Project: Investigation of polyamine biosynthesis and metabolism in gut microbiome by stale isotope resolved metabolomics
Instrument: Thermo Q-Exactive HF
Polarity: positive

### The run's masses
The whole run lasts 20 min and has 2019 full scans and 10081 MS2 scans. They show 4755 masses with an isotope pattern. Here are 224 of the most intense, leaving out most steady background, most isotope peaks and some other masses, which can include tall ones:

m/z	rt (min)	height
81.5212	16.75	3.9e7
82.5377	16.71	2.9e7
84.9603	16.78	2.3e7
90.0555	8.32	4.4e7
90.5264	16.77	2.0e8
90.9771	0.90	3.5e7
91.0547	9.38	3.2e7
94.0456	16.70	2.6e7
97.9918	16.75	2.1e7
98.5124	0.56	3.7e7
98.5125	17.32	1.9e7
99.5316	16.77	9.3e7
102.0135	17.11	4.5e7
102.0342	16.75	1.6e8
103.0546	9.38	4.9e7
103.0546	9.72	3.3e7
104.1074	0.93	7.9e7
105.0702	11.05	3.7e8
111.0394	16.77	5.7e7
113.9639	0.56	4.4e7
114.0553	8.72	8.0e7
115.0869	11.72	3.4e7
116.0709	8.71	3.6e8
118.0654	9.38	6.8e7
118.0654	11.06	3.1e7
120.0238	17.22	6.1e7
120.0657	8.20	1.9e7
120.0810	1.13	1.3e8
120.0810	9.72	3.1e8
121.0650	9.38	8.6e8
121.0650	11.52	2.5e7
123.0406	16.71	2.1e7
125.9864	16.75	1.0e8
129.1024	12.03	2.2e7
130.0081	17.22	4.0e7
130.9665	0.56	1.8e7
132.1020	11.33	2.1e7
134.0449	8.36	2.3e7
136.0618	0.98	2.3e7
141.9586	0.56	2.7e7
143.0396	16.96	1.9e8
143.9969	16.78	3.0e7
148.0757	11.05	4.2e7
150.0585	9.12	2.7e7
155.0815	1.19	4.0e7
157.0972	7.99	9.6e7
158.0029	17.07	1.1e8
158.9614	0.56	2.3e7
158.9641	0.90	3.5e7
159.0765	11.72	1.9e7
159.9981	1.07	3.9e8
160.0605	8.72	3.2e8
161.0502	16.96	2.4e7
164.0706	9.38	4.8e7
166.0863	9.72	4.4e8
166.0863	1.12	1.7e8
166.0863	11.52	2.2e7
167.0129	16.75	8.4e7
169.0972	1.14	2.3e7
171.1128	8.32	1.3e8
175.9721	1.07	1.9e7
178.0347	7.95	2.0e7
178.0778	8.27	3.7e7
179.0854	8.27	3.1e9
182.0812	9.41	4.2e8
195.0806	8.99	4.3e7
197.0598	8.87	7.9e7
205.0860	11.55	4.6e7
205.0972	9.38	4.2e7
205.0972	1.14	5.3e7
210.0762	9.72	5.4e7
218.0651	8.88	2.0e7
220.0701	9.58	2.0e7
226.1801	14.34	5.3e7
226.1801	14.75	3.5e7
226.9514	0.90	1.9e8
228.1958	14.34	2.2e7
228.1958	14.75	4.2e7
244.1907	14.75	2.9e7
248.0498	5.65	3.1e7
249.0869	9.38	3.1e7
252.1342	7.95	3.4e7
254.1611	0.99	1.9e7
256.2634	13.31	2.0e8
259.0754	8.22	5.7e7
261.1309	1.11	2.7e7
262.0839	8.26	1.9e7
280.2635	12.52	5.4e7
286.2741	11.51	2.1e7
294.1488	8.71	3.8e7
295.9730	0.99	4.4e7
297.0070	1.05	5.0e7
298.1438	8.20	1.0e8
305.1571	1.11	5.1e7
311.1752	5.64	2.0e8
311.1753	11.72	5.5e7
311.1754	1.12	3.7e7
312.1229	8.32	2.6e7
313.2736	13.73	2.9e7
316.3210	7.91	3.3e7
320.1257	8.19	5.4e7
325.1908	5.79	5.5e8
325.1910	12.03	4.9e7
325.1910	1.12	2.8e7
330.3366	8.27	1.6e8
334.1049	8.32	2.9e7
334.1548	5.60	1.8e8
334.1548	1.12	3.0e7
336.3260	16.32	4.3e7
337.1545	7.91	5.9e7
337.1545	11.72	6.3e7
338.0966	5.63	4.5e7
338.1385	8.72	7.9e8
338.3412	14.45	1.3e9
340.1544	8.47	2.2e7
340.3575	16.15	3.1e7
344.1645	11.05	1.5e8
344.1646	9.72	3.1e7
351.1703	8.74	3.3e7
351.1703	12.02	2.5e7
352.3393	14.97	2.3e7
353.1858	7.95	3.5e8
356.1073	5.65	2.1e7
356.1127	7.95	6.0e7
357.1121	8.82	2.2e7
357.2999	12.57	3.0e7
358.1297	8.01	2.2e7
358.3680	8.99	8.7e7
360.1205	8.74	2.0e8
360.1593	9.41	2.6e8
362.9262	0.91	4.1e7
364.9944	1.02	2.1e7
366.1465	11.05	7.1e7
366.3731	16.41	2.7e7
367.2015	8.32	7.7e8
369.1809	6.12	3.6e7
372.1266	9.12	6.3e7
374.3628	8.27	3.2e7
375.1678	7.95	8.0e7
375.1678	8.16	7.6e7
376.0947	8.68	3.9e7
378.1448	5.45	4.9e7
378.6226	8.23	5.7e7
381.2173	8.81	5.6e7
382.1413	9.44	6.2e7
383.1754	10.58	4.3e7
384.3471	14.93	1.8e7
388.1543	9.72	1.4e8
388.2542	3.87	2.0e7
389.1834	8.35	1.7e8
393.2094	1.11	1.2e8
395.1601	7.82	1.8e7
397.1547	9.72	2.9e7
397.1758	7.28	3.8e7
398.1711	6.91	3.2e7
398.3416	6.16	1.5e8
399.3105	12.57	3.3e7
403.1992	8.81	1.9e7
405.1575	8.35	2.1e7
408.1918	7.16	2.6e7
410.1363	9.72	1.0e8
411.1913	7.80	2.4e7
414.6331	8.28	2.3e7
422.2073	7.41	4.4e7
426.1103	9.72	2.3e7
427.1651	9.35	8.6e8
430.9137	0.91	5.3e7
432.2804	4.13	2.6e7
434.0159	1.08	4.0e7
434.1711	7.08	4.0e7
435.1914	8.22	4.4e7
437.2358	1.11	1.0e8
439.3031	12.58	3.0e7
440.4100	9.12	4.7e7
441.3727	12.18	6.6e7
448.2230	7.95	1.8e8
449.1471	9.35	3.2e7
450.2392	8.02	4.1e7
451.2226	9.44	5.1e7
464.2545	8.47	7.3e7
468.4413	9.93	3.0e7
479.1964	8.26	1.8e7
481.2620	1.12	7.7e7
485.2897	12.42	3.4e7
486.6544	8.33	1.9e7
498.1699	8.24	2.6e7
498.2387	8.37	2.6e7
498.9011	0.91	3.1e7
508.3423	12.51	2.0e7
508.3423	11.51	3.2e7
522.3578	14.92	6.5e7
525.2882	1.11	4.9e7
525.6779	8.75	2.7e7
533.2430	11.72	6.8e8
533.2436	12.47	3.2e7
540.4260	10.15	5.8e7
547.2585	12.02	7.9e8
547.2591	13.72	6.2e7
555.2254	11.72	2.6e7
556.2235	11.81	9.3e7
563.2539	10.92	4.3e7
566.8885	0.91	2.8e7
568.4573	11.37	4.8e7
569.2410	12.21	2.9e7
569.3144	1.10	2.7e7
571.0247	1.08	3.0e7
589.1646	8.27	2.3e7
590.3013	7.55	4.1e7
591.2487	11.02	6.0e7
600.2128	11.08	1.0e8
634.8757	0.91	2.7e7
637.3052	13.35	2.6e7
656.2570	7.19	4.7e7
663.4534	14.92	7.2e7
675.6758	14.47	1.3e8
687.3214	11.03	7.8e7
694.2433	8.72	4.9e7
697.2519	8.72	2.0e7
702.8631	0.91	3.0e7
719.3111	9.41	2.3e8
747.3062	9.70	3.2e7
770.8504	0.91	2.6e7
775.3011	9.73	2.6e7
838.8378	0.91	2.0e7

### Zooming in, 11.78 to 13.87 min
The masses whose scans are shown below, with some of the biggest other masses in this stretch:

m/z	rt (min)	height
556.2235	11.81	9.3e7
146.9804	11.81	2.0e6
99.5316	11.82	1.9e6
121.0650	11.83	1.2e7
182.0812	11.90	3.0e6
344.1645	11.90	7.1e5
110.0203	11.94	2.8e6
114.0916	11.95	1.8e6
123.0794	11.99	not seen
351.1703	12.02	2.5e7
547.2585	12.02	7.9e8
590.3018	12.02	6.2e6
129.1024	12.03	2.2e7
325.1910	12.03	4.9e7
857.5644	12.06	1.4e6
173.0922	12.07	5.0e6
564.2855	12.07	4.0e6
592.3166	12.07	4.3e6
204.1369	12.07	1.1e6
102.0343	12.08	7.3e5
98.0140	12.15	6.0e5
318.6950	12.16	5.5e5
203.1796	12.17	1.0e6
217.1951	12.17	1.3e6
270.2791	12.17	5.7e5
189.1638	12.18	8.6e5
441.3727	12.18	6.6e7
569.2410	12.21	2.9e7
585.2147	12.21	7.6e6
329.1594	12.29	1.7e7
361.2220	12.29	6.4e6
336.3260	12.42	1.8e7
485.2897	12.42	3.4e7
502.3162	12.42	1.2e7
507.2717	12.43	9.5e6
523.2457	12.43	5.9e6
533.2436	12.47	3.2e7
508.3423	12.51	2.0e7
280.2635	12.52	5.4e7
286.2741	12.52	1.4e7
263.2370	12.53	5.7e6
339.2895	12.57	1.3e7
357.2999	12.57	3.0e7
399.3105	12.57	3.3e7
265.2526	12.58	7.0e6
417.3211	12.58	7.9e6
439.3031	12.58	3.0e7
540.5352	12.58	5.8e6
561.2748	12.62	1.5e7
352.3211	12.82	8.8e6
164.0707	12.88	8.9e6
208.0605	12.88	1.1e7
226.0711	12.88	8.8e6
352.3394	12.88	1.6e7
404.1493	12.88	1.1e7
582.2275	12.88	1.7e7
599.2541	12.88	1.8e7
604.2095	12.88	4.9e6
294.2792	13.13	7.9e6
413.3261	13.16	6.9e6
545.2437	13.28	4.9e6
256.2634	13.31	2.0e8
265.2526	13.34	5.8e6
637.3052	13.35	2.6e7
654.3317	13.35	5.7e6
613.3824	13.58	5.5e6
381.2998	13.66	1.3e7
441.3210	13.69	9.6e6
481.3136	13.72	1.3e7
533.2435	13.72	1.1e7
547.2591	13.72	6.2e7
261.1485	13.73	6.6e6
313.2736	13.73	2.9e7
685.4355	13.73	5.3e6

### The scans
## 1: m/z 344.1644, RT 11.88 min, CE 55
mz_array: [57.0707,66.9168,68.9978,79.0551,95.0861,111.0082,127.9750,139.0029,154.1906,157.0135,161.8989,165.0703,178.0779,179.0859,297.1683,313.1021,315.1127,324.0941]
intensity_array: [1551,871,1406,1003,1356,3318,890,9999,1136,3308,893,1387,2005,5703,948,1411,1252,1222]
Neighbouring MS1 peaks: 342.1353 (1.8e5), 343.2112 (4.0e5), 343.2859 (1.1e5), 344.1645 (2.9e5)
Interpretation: Fragments with one fitting formula: 111.0082 C5H3O3+, 95.0861 C7H11+.

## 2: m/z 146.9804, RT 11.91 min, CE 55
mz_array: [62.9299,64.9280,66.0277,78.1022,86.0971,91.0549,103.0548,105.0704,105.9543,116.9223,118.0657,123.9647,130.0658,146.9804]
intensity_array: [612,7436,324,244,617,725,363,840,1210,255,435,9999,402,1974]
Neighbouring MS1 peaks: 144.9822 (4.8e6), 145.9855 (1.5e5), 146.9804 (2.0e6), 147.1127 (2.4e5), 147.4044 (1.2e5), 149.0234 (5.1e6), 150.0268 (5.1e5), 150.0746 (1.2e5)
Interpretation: Likely inorganic or metal-containing ion.

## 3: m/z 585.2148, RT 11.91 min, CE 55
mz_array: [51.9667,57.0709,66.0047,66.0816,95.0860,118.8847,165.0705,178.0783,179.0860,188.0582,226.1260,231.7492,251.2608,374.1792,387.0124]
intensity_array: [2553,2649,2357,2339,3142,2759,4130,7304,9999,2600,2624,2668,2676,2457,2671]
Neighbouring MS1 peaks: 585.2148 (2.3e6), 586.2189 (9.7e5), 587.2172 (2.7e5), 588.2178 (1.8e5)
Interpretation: C35H34KN2O4+; most likely C35H34N2O4 as [M+K]+. No structure assigned. This ion alone may not settle the call.
Fragment ions:
- m/z 374.1792 C27H22N2+•
- m/z 188.0582 C10H8N2O2+•
- m/z 179.0860 C14H11+
- m/z 178.0783 C14H10+•
- m/z 165.0705 C13H9+
- m/z 95.0860 C7H11+
- m/z 57.0709 C4H9+

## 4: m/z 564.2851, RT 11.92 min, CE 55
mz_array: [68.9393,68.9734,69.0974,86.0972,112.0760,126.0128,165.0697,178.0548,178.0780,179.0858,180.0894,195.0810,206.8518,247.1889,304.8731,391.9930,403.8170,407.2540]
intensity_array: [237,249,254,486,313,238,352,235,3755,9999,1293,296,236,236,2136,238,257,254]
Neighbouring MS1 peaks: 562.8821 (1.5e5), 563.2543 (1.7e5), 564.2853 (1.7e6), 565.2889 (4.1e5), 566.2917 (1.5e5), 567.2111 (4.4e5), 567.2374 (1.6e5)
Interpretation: Tentative composition C35H38N3O4+. This ion alone may not settle the call.
Fragment ions:
- m/z 179.0858 C14H11+
- m/z 178.0780 C14H10+•
- m/z 86.0972 C5H12N+

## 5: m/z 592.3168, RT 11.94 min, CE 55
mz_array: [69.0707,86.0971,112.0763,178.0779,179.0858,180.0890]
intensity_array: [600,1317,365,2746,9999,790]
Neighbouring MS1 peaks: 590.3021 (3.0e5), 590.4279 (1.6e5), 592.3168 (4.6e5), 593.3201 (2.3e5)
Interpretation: Fragments with one fitting formula: 86.0971 C5H12N+. Candidate ion formulas, none certain: C37H42N3O4+, score 0.31.

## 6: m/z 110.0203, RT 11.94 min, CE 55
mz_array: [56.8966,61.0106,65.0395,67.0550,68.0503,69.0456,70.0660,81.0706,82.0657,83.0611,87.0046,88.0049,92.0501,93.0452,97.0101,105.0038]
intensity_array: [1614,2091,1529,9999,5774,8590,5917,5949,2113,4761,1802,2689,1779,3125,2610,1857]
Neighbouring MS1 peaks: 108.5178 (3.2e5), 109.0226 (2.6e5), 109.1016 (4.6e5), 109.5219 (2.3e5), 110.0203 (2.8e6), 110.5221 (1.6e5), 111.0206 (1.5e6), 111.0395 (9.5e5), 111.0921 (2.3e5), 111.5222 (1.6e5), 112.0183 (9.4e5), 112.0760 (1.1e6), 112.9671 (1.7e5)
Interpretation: No confident match or formula.

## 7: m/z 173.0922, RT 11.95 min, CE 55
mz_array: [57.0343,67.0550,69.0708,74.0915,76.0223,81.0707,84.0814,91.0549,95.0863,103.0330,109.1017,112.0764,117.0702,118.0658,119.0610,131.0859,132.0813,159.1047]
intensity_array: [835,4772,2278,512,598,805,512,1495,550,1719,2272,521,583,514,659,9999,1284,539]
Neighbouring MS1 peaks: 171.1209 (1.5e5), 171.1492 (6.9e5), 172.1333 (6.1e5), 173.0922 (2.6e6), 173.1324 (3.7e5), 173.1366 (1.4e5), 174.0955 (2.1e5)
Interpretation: Tentative composition C7H13N2O3+. The call may need more than this one scan. Some main peaks are unassigned, so the spectrum may be mixed.

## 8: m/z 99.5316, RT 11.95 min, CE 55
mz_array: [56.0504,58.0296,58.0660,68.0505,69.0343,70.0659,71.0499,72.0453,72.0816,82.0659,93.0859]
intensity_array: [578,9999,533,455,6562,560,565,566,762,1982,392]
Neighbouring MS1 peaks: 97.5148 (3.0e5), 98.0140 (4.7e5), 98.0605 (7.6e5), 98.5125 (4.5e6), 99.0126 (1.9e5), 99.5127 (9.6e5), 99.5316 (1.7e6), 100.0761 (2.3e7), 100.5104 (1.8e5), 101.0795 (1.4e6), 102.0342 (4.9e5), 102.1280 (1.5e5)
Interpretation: Not annotated. The spectrum may be mixed.

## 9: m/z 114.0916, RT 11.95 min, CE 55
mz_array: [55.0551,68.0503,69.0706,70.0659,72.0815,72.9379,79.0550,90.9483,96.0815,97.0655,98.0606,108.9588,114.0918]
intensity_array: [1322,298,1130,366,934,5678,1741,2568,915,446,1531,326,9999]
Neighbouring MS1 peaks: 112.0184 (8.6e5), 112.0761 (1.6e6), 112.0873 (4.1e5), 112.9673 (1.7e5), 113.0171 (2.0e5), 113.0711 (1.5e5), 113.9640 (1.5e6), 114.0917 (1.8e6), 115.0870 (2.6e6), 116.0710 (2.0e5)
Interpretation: Ion formula C6H12NO+; adduct and structure open.

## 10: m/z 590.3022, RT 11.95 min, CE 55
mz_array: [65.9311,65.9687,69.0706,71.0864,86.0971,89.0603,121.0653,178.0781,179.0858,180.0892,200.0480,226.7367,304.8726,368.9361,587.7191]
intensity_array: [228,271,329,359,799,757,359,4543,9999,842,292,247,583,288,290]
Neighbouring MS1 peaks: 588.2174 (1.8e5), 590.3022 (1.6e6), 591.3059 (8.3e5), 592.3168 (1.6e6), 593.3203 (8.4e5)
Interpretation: Tentative composition C37H40N3O4+.
Fragment ions:
- m/z 179.0858 C14H11+
- m/z 178.0781 C14H10+•
- m/z 86.0971 C5H12N+
Chance of each structure for C37H39N3O4 [M+H]+:
- CN(CCCNC(=O)OCC1c2ccccc2-c2ccccc21)CCCNC(=O)OCC1c2ccccc2-c2ccccc21 (in silico), p=9%
- O=C(NCCCCNCCCNC(=O)OCC1c2ccccc2-c2ccccc21)OCC1c2ccccc2-c2ccccc21 (in silico), p=5%
- NCCCNCCCCN(C(=O)OCC1c2ccccc2-c2ccccc21)C(=O)OCC1c2ccccc2-c2ccccc21, p=3%
- none of these, p=83%

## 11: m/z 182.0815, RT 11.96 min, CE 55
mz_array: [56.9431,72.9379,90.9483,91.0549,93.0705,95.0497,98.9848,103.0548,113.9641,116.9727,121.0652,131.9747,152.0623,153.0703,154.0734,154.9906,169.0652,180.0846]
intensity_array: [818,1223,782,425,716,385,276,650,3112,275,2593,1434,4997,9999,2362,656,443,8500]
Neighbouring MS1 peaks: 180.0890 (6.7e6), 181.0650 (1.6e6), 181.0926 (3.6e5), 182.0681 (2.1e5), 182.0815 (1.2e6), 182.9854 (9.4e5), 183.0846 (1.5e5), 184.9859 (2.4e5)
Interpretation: Ion formula C9H12NO3+; adduct and structure open. Some main peaks are unassigned, so the spectrum may be mixed.

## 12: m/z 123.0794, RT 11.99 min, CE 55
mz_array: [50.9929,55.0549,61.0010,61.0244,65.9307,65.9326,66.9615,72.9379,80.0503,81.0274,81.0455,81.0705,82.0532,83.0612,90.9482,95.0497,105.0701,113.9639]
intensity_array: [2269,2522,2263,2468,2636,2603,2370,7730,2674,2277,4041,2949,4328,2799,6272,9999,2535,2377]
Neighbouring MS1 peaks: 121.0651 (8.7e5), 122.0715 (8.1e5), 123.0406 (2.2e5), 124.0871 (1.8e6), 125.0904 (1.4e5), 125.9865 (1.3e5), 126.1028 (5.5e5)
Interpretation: Precursor loses H2O to 105.0701. Fragments with one fitting formula: 105.0701 C8H9+, 95.0497 C6H7O+, 81.0705 C6H9+, 81.0455 C4H5N2+, 55.0549 C4H7+.

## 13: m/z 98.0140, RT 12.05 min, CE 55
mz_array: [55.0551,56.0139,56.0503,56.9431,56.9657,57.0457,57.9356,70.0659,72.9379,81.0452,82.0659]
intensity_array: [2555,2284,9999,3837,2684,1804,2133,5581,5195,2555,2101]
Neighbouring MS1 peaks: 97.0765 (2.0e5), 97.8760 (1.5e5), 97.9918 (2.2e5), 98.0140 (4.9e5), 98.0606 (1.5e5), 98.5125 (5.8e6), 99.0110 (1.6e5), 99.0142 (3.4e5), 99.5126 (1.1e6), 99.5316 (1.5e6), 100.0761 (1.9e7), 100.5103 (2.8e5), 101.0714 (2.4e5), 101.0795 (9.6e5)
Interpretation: Unknown. The spectrum may be mixed.

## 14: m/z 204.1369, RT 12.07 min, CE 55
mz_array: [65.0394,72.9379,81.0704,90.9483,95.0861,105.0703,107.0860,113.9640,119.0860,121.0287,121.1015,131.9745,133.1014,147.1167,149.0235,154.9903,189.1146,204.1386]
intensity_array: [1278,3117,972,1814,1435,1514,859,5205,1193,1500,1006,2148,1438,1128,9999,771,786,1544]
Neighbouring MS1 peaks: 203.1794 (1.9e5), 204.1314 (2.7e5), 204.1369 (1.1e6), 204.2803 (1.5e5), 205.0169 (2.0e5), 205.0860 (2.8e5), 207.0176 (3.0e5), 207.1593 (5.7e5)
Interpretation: Fragments with one fitting formula: 133.1014 C10H13+, 121.1015 C9H13+, 119.0860 C9H11+, 107.0860 C8H11+, 105.0703 C8H9+, 95.0861 C7H11+, 81.0704 C6H9+.

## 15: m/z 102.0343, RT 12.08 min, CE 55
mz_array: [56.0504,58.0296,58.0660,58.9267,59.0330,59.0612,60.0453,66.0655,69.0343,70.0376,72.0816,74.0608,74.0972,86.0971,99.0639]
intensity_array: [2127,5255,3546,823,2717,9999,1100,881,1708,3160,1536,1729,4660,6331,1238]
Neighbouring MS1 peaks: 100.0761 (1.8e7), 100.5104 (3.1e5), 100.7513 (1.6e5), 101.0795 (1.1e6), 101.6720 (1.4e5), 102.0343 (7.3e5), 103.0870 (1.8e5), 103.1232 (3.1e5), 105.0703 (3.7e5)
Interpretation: Not annotated.

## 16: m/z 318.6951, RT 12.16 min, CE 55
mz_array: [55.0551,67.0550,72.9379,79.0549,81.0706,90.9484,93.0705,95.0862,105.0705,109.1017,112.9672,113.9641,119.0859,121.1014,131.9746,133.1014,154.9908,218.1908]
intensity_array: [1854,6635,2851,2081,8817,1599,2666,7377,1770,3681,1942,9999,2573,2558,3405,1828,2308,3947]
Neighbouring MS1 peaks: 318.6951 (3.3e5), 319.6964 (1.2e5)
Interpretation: Fragments with one fitting formula: 109.1017 C8H13+, 105.0705 C8H9+, 95.0862 C7H11+, 93.0705 C7H9+, 81.0706 C6H9+, 79.0549 C6H7+.

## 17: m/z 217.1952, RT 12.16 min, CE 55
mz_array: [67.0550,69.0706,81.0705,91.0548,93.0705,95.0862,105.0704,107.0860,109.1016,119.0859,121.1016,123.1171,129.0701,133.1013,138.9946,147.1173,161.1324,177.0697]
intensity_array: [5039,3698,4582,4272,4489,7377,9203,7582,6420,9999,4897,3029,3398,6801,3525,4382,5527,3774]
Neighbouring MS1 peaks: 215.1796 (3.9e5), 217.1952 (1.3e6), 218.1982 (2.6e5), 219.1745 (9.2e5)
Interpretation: Ion formula C16H25+; adduct and structure open.
Fragment ions:
- m/z 161.1324 C12H17+ loss of C4H8
- m/z 147.1173 C11H15+ loss of C5H10
- m/z 133.1013 C10H13+ loss of C6H12
- m/z 123.1171 C9H15+ loss of C7H10
- m/z 121.1016 C9H13+ loss of C7H12
- m/z 119.0859 C9H11+ loss of C7H14
- m/z 109.1016 C8H13+
- m/z 107.0860 C8H11+
- m/z 105.0704 C8H9+
- m/z 95.0862 C7H11+
- m/z 93.0705 C7H9+
- m/z 91.0548 C7H7+
- m/z 81.0705 C6H9+
- m/z 69.0706 C5H9+
- m/z 67.0550 C5H7+

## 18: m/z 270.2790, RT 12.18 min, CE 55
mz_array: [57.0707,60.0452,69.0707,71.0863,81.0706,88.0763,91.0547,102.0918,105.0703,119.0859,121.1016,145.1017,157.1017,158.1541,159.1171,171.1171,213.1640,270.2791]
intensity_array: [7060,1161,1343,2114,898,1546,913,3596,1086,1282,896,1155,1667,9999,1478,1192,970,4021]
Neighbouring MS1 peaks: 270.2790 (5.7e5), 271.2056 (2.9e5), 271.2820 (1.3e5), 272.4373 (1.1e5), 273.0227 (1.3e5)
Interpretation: C17H36NO+; most likely C17H35NO as [M+H]+. No structure assigned.
Fragment ions:
- m/z 270.2791 C17H36NO+ (precursor)
- m/z 158.1541 C9H20NO+
- m/z 121.1016 C9H13+
- m/z 102.0918 C5H12NO+
- m/z 88.0763 C4H10NO+
- m/z 81.0706 C6H9+
- m/z 71.0863 C5H11+
- m/z 69.0707 C5H9+
- m/z 60.0452 C2H6NO+
- m/z 57.0707 C4H9+
Chance of each structure for C17H35NO [M+H]+:
- N-(2-ethylhexyl)-3,5,5-trimethylhexanamide, CCCCC(CC)CNC(=O)CC(C)CC(C)(C)C, p=14%
- CCCCCCCCNC(=O)CC(C)CC(C)(C)C (in silico), p=3%
- none of these, p=83%

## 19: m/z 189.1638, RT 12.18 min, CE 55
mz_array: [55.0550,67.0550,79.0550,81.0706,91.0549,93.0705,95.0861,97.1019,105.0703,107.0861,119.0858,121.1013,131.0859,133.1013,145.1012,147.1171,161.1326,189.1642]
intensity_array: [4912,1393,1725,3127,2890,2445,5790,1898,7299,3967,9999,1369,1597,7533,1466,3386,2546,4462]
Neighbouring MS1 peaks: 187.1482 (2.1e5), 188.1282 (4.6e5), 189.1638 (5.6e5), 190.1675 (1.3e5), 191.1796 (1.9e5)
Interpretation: Ion formula C14H21+; adduct and structure open.
Fragment ions:
- m/z 189.1642 C14H21+ (precursor)
- m/z 161.1326 C12H17+ loss of C2H4
- m/z 147.1171 C11H15+ loss of C3H6
- m/z 145.1012 C11H13+ loss of C3H8
- m/z 133.1013 C10H13+ loss of C4H8
- m/z 131.0859 C10H11+ loss of C4H10
- m/z 121.1013 C9H13+ loss of C5H8
- m/z 119.0858 C9H11+ loss of C5H10
- m/z 107.0861 C8H11+ loss of C6H10
- m/z 105.0703 C8H9+ loss of C6H12
- m/z 97.1019 C7H13+ loss of C7H8
- m/z 95.0861 C7H11+ loss of C7H10
- m/z 93.0705 C7H9+ loss of C7H12
- m/z 91.0549 C7H7+ loss of C7H14
- m/z 81.0706 C6H9+
- m/z 79.0550 C6H7+
- m/z 67.0550 C5H7+
- m/z 55.0550 C4H7+

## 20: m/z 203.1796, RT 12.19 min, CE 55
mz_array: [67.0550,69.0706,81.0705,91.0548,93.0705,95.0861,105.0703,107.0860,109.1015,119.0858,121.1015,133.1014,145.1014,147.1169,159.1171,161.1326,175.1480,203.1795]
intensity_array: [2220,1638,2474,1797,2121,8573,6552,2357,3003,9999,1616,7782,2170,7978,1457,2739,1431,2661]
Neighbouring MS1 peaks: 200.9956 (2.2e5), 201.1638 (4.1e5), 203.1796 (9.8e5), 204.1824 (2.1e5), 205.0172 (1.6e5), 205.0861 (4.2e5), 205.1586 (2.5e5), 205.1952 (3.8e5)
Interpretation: Ion formula C15H23+; adduct and structure open.
Fragment ions:
- m/z 203.1795 C15H23+ (precursor)
- m/z 175.1480 C13H19+ loss of C2H4
- m/z 161.1326 C12H17+ loss of C3H6
- m/z 159.1171 C12H15+ loss of C3H8
- m/z 147.1169 C11H15+ loss of C4H8
- m/z 145.1014 C11H13+ loss of C4H10
- m/z 133.1014 C10H13+ loss of C5H10
- m/z 121.1015 C9H13+ loss of C6H10
- m/z 119.0858 C9H11+ loss of C6H12
- m/z 109.1015 C8H13+ loss of C7H10
- m/z 107.0860 C8H11+ loss of C7H12
- m/z 105.0703 C8H9+ loss of C7H14
- m/z 95.0861 C7H11+
- m/z 93.0705 C7H9+
- m/z 91.0548 C7H7+
- m/z 81.0705 C6H9+
- m/z 69.0706 C5H9+
- m/z 67.0550 C5H7+

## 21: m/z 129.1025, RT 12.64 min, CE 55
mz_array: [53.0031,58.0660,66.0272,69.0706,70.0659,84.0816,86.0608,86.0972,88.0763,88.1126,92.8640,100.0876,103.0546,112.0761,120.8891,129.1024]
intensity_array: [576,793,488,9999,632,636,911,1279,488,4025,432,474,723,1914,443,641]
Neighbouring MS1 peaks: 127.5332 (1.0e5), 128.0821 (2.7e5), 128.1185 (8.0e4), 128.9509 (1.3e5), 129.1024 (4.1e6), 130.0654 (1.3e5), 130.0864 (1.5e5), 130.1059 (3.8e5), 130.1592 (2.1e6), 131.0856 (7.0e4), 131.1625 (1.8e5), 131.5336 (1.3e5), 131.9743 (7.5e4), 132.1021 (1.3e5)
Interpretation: Ion formula C6H13N2O+; adduct and structure open.
Fragment ions:
- m/z 129.1024 C6H13N2O+ (precursor)
- m/z 112.0761 C6H10NO+ loss of NH3
- m/z 88.0763 C4H10NO+ loss of C2H3N
- m/z 86.0972 C5H12N+ loss of HNCO
- m/z 86.0608 C4H8NO+ loss of C2H5N
- m/z 84.0816 C5H10N+ loss of CH3NO
- m/z 70.0659 C4H8N+ loss of C2H5NO
- m/z 69.0706 C5H9+ loss of CH4N2O
- m/z 58.0660 C3H8N+ loss of C3H5NO
- m/z 53.0031 C3HO+
Chance of each structure for C6H12N2O [M+H]+:
- 5-isocyanatopentan-1-amine, NCCCCCN=C=O, p=34%
- piperidine-1-carboxamide, NC(=O)N1CCCCC1, p=5%
- 1,3-diazocan-2-one, O=C1NCCCCCN1, p=4%
- none of these, p=57%

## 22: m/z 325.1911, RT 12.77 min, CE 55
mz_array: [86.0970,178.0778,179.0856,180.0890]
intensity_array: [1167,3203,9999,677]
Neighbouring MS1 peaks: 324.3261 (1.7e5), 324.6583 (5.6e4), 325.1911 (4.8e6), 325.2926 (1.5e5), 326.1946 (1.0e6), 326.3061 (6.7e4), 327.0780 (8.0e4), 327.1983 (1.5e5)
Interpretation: Ion formula C20H25N2O2+; adduct and structure open. Class: Fluorenes.
Fragment ions:
- m/z 179.0856 C14H11+
- m/z 178.0778 C14H10+•
- m/z 86.0970 C5H12N+

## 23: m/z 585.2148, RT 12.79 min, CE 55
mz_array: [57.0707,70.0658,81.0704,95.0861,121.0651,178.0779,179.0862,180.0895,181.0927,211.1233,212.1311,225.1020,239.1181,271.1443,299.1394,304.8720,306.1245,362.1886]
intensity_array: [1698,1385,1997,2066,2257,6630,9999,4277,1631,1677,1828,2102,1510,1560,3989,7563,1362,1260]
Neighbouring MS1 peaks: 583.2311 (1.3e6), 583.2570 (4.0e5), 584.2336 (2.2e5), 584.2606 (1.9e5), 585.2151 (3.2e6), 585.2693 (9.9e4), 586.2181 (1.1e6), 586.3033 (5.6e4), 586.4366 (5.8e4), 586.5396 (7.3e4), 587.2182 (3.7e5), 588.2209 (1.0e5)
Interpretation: C35H34KN2O4+; most likely C35H34N2O4 as [M+K]+. No structure assigned. This ion alone may not settle the call.
Fragment ions:
- m/z 306.1245 C15H23KO4+•
- m/z 299.1394 C17H19N2O3+
- m/z 271.1443 C16H19N2O2+
- m/z 239.1181 C15H15N2O+
- m/z 212.1311 C14H16N2+•
- m/z 211.1233 C14H15N2+
- m/z 179.0862 C14H11+
- m/z 178.0779 C14H10+•
- m/z 121.0651 C8H9O+
- m/z 95.0861 C7H11+
- m/z 81.0704 C6H9+
- m/z 70.0658 C4H8N+
- m/z 57.0707 C4H9+

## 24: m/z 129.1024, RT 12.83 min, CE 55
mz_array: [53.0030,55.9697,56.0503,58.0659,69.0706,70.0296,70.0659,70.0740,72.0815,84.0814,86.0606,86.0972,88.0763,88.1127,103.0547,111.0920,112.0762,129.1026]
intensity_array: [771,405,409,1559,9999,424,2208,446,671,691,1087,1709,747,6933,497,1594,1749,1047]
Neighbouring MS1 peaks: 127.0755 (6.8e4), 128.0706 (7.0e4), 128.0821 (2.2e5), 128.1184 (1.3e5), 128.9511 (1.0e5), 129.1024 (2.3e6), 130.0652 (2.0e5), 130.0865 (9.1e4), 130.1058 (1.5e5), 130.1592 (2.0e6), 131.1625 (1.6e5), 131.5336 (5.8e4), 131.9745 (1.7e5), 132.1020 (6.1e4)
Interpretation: Ion formula C6H13N2O+; adduct and structure open.
Fragment ions:
- m/z 129.1026 C6H13N2O+ (precursor)
- m/z 112.0762 C6H10NO+ loss of NH3
- m/z 111.0920 C6H11N2+ loss of H2O
- m/z 88.0763 C4H10NO+ loss of C2H3N
- m/z 86.0972 C5H12N+ loss of HNCO
- m/z 86.0606 C4H8NO+ loss of C2H5N
- m/z 84.0814 C5H10N+ loss of CH3NO
- m/z 72.0815 C4H10N+ loss of C2H3NO
- m/z 70.0659 C4H8N+ loss of C2H5NO
- m/z 70.0296 C3H4NO+ loss of C3H9N
- m/z 69.0706 C5H9+ loss of CH4N2O
- m/z 58.0659 C3H8N+ loss of C3H5NO
- m/z 56.0503 C3H6N+ loss of C3H7NO
- m/z 53.0030 C3HO+
Chance of each structure for C6H12N2O [M+H]+:
- 5-isocyanatopentan-1-amine, NCCCCCN=C=O, p=34%
- piperidine-1-carboxamide, NC(=O)N1CCCCC1, p=5%
- 1,3-diazocan-2-one, O=C1NCCCCCN1, p=4%
- none of these, p=57%

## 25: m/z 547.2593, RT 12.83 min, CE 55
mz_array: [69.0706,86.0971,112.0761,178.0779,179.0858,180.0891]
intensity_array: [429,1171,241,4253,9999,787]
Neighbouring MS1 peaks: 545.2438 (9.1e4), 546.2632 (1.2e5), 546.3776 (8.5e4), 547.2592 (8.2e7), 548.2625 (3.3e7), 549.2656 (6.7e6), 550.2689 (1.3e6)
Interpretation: Tentative composition C35H35N2O4+.
Fragment ions:
- m/z 179.0858 C14H11+
- m/z 178.0779 C14H10+•
- m/z 86.0971 C5H12N+
- m/z 69.0706 C5H9+

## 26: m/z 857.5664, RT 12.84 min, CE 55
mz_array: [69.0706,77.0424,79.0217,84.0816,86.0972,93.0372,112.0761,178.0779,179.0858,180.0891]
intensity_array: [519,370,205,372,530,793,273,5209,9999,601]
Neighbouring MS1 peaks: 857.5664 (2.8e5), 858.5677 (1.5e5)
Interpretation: Fragments with one fitting formula: 86.0972 C5H12N+, 69.0706 C5H9+.

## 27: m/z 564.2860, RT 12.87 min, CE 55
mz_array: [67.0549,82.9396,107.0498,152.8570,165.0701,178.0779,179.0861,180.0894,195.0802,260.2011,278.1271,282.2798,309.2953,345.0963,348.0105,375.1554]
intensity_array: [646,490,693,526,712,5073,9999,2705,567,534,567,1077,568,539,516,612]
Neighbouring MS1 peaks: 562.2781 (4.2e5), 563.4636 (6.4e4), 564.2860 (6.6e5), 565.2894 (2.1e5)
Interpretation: Tentative composition C35H38N3O4+. This ion alone may not settle the call.
Fragment ions:
- m/z 260.2011 C17H26NO+
- m/z 179.0861 C14H11+
- m/z 178.0779 C14H10+•
- m/z 165.0701 C13H9+
- m/z 107.0498 C7H7O+
- m/z 67.0549 C5H7+

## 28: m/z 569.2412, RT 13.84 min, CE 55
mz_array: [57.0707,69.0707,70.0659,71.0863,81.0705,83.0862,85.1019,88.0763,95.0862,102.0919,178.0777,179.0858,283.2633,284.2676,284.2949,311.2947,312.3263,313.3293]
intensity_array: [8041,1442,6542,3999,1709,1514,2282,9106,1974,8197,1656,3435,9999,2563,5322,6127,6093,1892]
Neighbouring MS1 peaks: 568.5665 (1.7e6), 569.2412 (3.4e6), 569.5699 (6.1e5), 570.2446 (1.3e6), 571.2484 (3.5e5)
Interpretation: This mass peaks at the same time as that of scan 3, and the two masses fit one molecule, C35H34N2O4, as [M+K]+ there and [M+Na]+ here. So this ion is probably C35H34N2NaO4+.
Fragment ions:
- m/z 179.0858 C14H11+
- m/z 178.0777 C14H10+•
- m/z 102.0919 C5H12NO+
- m/z 95.0862 C7H11+
- m/z 88.0763 C4H10NO+
- m/z 85.1019 C6H13+
- m/z 83.0862 C6H11+
- m/z 81.0705 C6H9+
- m/z 71.0863 C5H11+
- m/z 70.0659 C4H8N+
- m/z 69.0707 C5H9+
- m/z 57.0707 C4H9+

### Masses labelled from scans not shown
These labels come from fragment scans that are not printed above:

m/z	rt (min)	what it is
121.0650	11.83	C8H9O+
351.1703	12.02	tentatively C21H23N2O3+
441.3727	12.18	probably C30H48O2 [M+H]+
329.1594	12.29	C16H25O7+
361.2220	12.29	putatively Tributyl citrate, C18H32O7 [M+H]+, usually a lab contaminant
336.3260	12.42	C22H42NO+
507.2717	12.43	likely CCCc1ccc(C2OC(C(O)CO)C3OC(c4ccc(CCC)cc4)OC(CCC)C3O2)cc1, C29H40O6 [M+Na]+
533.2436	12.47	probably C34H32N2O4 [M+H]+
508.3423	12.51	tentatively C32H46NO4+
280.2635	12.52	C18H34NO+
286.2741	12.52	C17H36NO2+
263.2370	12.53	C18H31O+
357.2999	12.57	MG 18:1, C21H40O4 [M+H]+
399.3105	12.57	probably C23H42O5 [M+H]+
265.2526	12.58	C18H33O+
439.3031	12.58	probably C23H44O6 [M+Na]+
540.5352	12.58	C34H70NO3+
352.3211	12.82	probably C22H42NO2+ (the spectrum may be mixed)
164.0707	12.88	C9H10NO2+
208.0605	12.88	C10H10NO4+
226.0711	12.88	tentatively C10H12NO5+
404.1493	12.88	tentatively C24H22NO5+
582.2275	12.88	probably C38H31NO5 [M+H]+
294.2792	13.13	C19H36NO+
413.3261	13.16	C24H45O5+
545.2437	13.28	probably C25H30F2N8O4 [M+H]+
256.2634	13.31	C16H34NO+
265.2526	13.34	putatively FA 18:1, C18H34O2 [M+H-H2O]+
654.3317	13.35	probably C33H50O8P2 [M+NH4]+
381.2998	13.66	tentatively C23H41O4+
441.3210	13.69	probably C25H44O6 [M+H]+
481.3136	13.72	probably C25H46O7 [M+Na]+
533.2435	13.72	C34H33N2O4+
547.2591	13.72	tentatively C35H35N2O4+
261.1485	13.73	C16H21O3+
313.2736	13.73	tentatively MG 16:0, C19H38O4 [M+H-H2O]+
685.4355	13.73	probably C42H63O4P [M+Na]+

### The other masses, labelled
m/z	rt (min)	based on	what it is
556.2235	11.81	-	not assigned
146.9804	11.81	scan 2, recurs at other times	probably an inorganic or metal-containing ion (perhaps background, or a peak's tail)
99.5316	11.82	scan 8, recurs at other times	not assigned (perhaps background, or a peak's tail)
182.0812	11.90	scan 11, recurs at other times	probably C9H12NO3+ (the spectrum may be mixed) (perhaps background, or a peak's tail)
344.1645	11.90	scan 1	not assigned
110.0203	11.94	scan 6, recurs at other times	not assigned (perhaps background, or a peak's tail)
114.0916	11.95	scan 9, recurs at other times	probably C6H12NO+ (perhaps background, or a peak's tail)
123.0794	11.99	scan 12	not assigned
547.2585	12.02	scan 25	tentatively C35H35N2O4+
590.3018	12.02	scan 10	tentatively C37H40N3O4+
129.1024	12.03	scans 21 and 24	C6H13N2O+
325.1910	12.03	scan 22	C20H25N2O2+
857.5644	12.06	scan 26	not assigned
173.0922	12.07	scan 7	tentatively C7H13N2O3+ (the spectrum may be mixed)
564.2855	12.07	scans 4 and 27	tentatively C35H38N3O4+
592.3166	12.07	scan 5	not assigned
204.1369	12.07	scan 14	not assigned
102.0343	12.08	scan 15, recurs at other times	not assigned (perhaps background, or a peak's tail)
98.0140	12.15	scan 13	not assigned
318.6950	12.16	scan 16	not assigned
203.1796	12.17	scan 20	C15H23+
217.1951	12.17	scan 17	C16H25+
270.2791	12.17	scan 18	probably C17H35NO [M+H]+
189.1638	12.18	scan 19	C14H21+
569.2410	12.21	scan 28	probably C35H34N2O4 [M+Na]+
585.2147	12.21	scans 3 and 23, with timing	probably [M+K]+ of the molecule that gives 569.2410 (C35H34N2O4)
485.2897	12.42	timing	probably [M+H]+ of the molecule that gives 507.2717 (C29H40O6)
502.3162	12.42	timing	probably [M+NH4]+ of the molecule that gives 507.2717 (C29H40O6)
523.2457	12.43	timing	probably [M+K]+ of the molecule that gives 507.2717 (C29H40O6)
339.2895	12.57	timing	probably [M+H-H2O]+ of the molecule that gives 357.2999 (MG 18:1)
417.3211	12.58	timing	probably [M+H]+ of the molecule that gives 439.3031 (C23H44O6)
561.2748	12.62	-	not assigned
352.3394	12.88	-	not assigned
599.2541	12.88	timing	probably [M+NH4]+ of the molecule that gives 582.2275 (C38H31NO5)
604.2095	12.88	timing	probably [M+Na]+ of the molecule that gives 582.2275 (C38H31NO5)
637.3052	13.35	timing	probably [M+H]+ of the molecule that gives 654.3317 (C33H50O8P2)
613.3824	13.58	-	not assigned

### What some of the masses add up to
- At 12.21 min, 2 masses probably come from one molecule, C35H34N2O4: 569.2410 [M+Na]+ and 585.2147 [M+K]+.
- At 12.43 min, 4 masses probably come from one molecule, likely CCCc1ccc(C2OC(C(O)CO)C3OC(c4ccc(CCC)cc4)OC(CCC)C3O2)cc1 (C29H40O6): 507.2717 [M+Na]+, 485.2897 [M+H]+, 502.3162 [M+NH4]+ and 523.2457 [M+K]+.
- At 12.57 min, 2 masses probably come from one molecule, MG 18:1 (C21H40O4): 357.2999 [M+H]+ and 339.2895 [M+H-H2O]+.
- At 12.58 min, 2 masses probably come from one molecule, C23H44O6: 439.3031 [M+Na]+ and 417.3211 [M+H]+.
- At 12.88 min, 3 masses probably come from one molecule, C38H31NO5: 582.2275 [M+H]+, 604.2095 [M+Na]+ and 599.2541 [M+NH4]+.
- At 13.35 min, 2 masses probably come from one molecule, C33H50O8P2: 654.3317 [M+NH4]+ and 637.3052 [M+H]+.